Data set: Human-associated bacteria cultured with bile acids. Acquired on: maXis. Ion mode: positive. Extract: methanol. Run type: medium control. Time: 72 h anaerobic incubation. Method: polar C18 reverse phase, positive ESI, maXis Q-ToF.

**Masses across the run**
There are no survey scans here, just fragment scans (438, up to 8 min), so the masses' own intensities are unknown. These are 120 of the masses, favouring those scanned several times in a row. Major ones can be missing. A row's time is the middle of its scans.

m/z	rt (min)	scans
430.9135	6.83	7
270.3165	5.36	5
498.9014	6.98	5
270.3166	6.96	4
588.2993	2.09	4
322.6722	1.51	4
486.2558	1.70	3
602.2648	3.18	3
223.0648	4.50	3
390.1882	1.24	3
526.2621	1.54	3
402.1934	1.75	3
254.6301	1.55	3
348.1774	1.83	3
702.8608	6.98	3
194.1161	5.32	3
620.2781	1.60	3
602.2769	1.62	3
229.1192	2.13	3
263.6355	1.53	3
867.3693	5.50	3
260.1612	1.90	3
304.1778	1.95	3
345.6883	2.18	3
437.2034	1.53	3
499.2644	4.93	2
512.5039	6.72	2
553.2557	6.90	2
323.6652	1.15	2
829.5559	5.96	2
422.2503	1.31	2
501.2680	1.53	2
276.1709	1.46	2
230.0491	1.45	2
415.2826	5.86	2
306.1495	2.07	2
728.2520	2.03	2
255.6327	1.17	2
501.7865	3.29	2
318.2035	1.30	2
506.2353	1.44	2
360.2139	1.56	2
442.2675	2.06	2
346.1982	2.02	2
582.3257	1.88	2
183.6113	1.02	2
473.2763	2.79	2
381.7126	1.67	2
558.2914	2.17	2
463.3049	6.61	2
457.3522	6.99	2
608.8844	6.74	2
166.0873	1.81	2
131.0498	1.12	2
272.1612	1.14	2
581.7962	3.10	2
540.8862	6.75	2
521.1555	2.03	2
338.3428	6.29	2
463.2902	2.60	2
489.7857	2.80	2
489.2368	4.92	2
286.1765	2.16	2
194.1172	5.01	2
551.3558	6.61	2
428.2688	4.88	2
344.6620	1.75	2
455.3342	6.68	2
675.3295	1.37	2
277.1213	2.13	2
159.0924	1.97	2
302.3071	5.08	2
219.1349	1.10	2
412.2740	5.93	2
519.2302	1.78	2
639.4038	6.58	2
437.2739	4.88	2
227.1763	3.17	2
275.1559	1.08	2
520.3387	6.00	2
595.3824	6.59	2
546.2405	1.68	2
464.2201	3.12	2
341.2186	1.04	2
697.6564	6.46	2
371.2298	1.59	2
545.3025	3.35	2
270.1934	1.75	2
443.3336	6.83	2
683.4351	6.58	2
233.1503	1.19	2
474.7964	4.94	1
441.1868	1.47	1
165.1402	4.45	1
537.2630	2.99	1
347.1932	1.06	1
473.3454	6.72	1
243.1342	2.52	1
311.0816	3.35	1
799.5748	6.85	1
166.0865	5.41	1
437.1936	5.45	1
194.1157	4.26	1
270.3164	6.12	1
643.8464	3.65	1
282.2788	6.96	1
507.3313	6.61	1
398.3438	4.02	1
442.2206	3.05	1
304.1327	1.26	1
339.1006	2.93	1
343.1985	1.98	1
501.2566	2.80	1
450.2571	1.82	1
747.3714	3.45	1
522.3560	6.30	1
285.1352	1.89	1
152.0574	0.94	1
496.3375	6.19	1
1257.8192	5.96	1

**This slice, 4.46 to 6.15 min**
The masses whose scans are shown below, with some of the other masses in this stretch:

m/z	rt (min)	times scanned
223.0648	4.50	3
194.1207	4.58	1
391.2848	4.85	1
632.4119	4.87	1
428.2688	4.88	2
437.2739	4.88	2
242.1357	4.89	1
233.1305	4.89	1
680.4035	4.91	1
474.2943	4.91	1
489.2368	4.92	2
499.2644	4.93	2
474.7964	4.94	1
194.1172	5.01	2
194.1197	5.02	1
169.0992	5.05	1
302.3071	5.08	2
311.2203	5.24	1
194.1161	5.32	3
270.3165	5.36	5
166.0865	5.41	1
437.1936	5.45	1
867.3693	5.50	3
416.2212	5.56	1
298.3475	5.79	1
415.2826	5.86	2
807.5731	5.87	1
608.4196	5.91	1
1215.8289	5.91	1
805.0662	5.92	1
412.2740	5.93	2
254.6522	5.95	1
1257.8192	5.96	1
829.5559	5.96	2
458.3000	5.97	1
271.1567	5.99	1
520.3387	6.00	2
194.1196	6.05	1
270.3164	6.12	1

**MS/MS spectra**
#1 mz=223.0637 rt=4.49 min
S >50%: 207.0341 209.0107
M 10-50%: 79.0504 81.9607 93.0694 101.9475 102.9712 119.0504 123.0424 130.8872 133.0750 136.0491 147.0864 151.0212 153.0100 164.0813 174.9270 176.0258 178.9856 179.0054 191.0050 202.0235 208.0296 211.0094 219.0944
Tentative composition C9H19S3+. A better scan would help confirm this. Much of the strong signal is not assigned to this ion.

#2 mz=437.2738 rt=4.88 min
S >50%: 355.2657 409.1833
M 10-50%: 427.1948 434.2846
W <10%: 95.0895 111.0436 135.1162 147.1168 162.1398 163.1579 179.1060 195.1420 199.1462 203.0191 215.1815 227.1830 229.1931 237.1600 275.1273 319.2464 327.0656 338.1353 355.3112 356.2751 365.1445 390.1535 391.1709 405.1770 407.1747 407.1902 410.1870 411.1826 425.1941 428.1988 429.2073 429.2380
Tentative composition C25H41O4S+. A better scan would help confirm this.
Annotated peaks:
147.1168 = C11H15+
179.1060 = C11H15O2+
227.1830 = C14H27S+
319.2464 = C21H35S+
355.2657 = C21H39O2S+

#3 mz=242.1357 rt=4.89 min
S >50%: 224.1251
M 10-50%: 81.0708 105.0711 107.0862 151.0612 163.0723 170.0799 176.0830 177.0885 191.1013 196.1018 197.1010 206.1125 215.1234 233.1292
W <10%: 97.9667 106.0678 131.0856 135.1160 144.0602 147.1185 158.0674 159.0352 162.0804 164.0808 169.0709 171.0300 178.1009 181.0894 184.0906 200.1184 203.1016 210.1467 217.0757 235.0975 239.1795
Mass differences fit H2O to 224.1251.

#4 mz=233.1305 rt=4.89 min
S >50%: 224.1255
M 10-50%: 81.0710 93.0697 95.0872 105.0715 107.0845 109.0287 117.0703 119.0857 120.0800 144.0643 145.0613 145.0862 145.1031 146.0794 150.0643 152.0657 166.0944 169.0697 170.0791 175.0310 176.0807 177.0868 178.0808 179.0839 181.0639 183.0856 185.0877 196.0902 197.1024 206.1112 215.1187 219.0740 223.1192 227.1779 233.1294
Mass differences fit H2O to 215.1187. Low-mass fragments fit 119.0857 C9H11+, 117.0703 C9H9+, 109.0287 C6H5O2+, 93.0697 C7H9+.

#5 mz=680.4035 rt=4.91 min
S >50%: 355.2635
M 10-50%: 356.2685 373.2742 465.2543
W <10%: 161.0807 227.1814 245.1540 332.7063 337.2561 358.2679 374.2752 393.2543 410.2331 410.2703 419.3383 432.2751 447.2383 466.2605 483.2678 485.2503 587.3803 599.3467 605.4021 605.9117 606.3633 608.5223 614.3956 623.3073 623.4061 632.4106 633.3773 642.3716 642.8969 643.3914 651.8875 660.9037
Tentative composition C36H58NO11+. A better scan would help confirm this.
Annotated peaks:
355.2635 = C24H35O2+
373.2742 = C24H37O3+
432.2751 = C25H38NO5+
447.2383 = C25H35O7+

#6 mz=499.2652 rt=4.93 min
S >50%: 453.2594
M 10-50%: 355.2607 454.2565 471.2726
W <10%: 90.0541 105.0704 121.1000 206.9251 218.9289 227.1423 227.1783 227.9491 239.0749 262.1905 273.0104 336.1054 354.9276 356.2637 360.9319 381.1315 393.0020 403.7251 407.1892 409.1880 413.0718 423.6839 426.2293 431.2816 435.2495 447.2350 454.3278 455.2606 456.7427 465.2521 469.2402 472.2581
Tentative composition C27H40NaO7+. A better scan would help confirm this.
Annotated peaks:
355.2607 = C22H36NaO2+
431.2816 = C26H39O5+
453.2594 = C26H38NaO5+
471.2726 = C26H40NaO6+

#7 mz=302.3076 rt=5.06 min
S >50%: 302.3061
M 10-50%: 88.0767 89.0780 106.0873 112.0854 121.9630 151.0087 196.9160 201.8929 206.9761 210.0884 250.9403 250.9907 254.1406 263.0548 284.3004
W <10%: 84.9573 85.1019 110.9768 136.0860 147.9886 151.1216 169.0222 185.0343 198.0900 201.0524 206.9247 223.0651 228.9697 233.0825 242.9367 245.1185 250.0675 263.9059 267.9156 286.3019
Low-mass fragments fit 85.1019 C6H13+.

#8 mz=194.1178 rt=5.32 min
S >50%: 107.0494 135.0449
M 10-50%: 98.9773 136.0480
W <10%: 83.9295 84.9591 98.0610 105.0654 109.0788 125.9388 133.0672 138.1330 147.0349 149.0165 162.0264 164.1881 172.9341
Ion formula C11H16NO2+; adduct and structure open. A better scan would help confirm this.
Annotated peaks:
98.0610 = C5H8NO+
107.0494 = C7H7O+
135.0449 = C8H7O2+

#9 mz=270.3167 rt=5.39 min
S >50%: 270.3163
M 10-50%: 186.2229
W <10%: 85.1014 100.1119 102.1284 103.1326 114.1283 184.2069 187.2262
Ion formula C18H40N+; adduct and structure open. A better scan would help confirm this.

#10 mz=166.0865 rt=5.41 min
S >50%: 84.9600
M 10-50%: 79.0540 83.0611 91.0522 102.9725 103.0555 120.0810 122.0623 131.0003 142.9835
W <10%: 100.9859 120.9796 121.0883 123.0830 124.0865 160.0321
Ion formula C9H12NO2+; adduct and structure open. A better scan would help confirm this. Much of the strong signal is not assigned to this ion.

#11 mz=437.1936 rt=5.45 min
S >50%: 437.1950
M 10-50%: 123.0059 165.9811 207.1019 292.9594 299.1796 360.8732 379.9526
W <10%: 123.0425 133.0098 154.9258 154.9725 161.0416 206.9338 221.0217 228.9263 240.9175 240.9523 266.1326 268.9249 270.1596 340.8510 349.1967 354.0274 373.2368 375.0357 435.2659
Tentative composition C24H30NaO6+.

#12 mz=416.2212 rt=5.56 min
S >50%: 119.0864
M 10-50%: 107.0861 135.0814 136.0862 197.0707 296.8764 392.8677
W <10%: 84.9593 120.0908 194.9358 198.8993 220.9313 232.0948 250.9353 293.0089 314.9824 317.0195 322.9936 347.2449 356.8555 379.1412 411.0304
Low-mass fragments fit 136.0862 C7H10N3+, 135.0814 C9H11O+, 119.0864 C9H11+, 107.0861 C8H11+.

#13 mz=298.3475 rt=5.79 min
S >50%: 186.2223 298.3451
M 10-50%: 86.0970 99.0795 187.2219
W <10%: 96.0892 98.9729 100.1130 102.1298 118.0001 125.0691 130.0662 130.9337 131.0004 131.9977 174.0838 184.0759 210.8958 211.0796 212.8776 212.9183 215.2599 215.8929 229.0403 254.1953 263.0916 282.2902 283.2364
Tentative composition C20H44N+.

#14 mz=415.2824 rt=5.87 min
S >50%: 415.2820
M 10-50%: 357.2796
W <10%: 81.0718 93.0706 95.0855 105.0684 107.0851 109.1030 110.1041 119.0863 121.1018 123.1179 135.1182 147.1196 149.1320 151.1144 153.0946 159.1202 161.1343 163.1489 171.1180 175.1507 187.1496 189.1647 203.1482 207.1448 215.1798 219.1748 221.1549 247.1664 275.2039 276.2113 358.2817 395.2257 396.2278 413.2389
[M+Na]+ of C24H40O4; a weak lead is Deoxycholic acid, CC(CCC(=O)O)C1CCC2C3CCC4CC(O)CCC4(C)C3CC(O)C12C or something close to it. Class: Steroids and steroid derivatives.
Ranked candidates for C24H40O4 [M+Na]+:
Deoxycholic acid, CC(CCC(=O)O)C1CCC2C3CCC4CC(O)CCC4(C)C3CC(O)C12C: 0.07
Hyodeoxycholic acid, CC(CCC(=O)O)C1CCC2C3CC(O)C4CC(O)CCC4(C)C3CCC12C: 0.05
ChenoDeoxyCholic acid, CC(CCC(=O)O)C1CCC2C3C(O)CC4CC(O)CCC4(C)C3CCC12C: 0.05
not listed: 0.83
Annotated peaks:
93.0706 = C7H9+
95.0855 = C7H11+
107.0851 = C8H11+
119.0863 = C9H11+
121.1018 = C9H13+
149.1320 = C11H17+
163.1489 = C12H19+
189.1647 = C14H21+
215.1798 = C16H23+
219.1748 = C15H23O+
221.1549 = C14H21O2+
247.1664 = C14H24NaO2+
357.2796 = C24H37O2+
415.2820 = C24H40NaO4+ (precursor)

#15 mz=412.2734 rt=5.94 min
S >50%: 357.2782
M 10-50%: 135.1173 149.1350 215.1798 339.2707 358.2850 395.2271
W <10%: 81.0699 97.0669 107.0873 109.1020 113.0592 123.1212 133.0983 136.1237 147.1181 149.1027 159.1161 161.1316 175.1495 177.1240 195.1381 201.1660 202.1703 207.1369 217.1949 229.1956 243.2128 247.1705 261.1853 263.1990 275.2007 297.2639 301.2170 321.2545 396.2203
Low-mass fragments fit 159.1161 C12H15+, 135.1173 C10H15+, 109.1020 C8H13+.

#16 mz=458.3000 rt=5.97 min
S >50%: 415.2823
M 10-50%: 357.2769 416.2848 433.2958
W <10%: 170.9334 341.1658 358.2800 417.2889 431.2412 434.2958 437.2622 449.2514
Tentative formulas, best first: C26H40N3O4+, score 0.14.

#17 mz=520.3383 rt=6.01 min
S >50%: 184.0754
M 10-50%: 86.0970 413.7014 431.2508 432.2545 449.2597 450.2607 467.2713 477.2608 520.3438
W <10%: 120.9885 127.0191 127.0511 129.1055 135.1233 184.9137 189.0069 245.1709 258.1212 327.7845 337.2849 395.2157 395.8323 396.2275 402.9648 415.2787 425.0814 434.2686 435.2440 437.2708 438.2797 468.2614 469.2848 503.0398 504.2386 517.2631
Tentative composition C26H51NO7P+.

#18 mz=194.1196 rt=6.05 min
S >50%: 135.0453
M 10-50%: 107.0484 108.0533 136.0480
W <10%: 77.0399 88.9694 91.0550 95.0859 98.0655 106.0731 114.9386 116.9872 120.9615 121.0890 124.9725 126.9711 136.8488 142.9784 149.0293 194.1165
Mass differences fit C3H9N to 135.0453. Low-mass fragments fit 91.0550 C7H7+.

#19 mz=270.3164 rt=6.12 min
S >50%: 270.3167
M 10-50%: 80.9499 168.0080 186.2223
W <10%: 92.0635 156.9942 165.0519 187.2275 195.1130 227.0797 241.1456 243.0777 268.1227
Tentative composition C18H40N+.

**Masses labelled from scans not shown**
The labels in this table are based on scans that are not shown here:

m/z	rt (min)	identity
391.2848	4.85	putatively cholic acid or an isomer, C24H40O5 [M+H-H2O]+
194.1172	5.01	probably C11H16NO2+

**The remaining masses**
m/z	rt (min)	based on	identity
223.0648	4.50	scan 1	tentatively C9H19S3+ (the spectrum may be mixed)
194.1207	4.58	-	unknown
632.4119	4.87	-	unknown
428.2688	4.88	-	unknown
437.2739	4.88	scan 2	tentatively C25H41O4S+
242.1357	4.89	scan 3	unknown
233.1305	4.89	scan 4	unknown
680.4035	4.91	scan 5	tentatively C36H58NO11+
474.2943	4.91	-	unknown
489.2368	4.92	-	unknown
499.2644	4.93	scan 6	tentatively C27H40NaO7+
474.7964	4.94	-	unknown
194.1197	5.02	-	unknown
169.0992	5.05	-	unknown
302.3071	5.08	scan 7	unknown
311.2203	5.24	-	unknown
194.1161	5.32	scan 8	probably C11H16NO2+
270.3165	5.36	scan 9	probably C18H40N+
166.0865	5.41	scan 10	probably C9H12NO2+ (the spectrum may be mixed)
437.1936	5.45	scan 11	tentatively C24H30NaO6+
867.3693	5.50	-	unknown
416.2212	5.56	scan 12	unknown
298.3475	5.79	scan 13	tentatively C20H44N+
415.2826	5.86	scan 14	tentatively Deoxycholic acid or an isomer, C24H40O4 [M+Na]+
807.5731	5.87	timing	probably [2M+Na]+ of the molecule that gives 415.2826 (tentatively Deoxycholic acid or an isomer)
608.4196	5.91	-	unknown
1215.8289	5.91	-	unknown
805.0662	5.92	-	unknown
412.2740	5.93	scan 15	unknown
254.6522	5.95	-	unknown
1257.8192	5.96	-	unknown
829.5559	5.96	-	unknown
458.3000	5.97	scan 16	unknown
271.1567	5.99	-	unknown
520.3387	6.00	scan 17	tentatively C26H51NO7P+
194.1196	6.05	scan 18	unknown
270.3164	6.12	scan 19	tentatively C18H40N+

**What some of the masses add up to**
- At 5.86 min, 2 masses probably come from one molecule, tentatively Deoxycholic acid or an isomer (C24H40O4): 415.2826 [M+Na]+ and 807.5731 [2M+Na]+.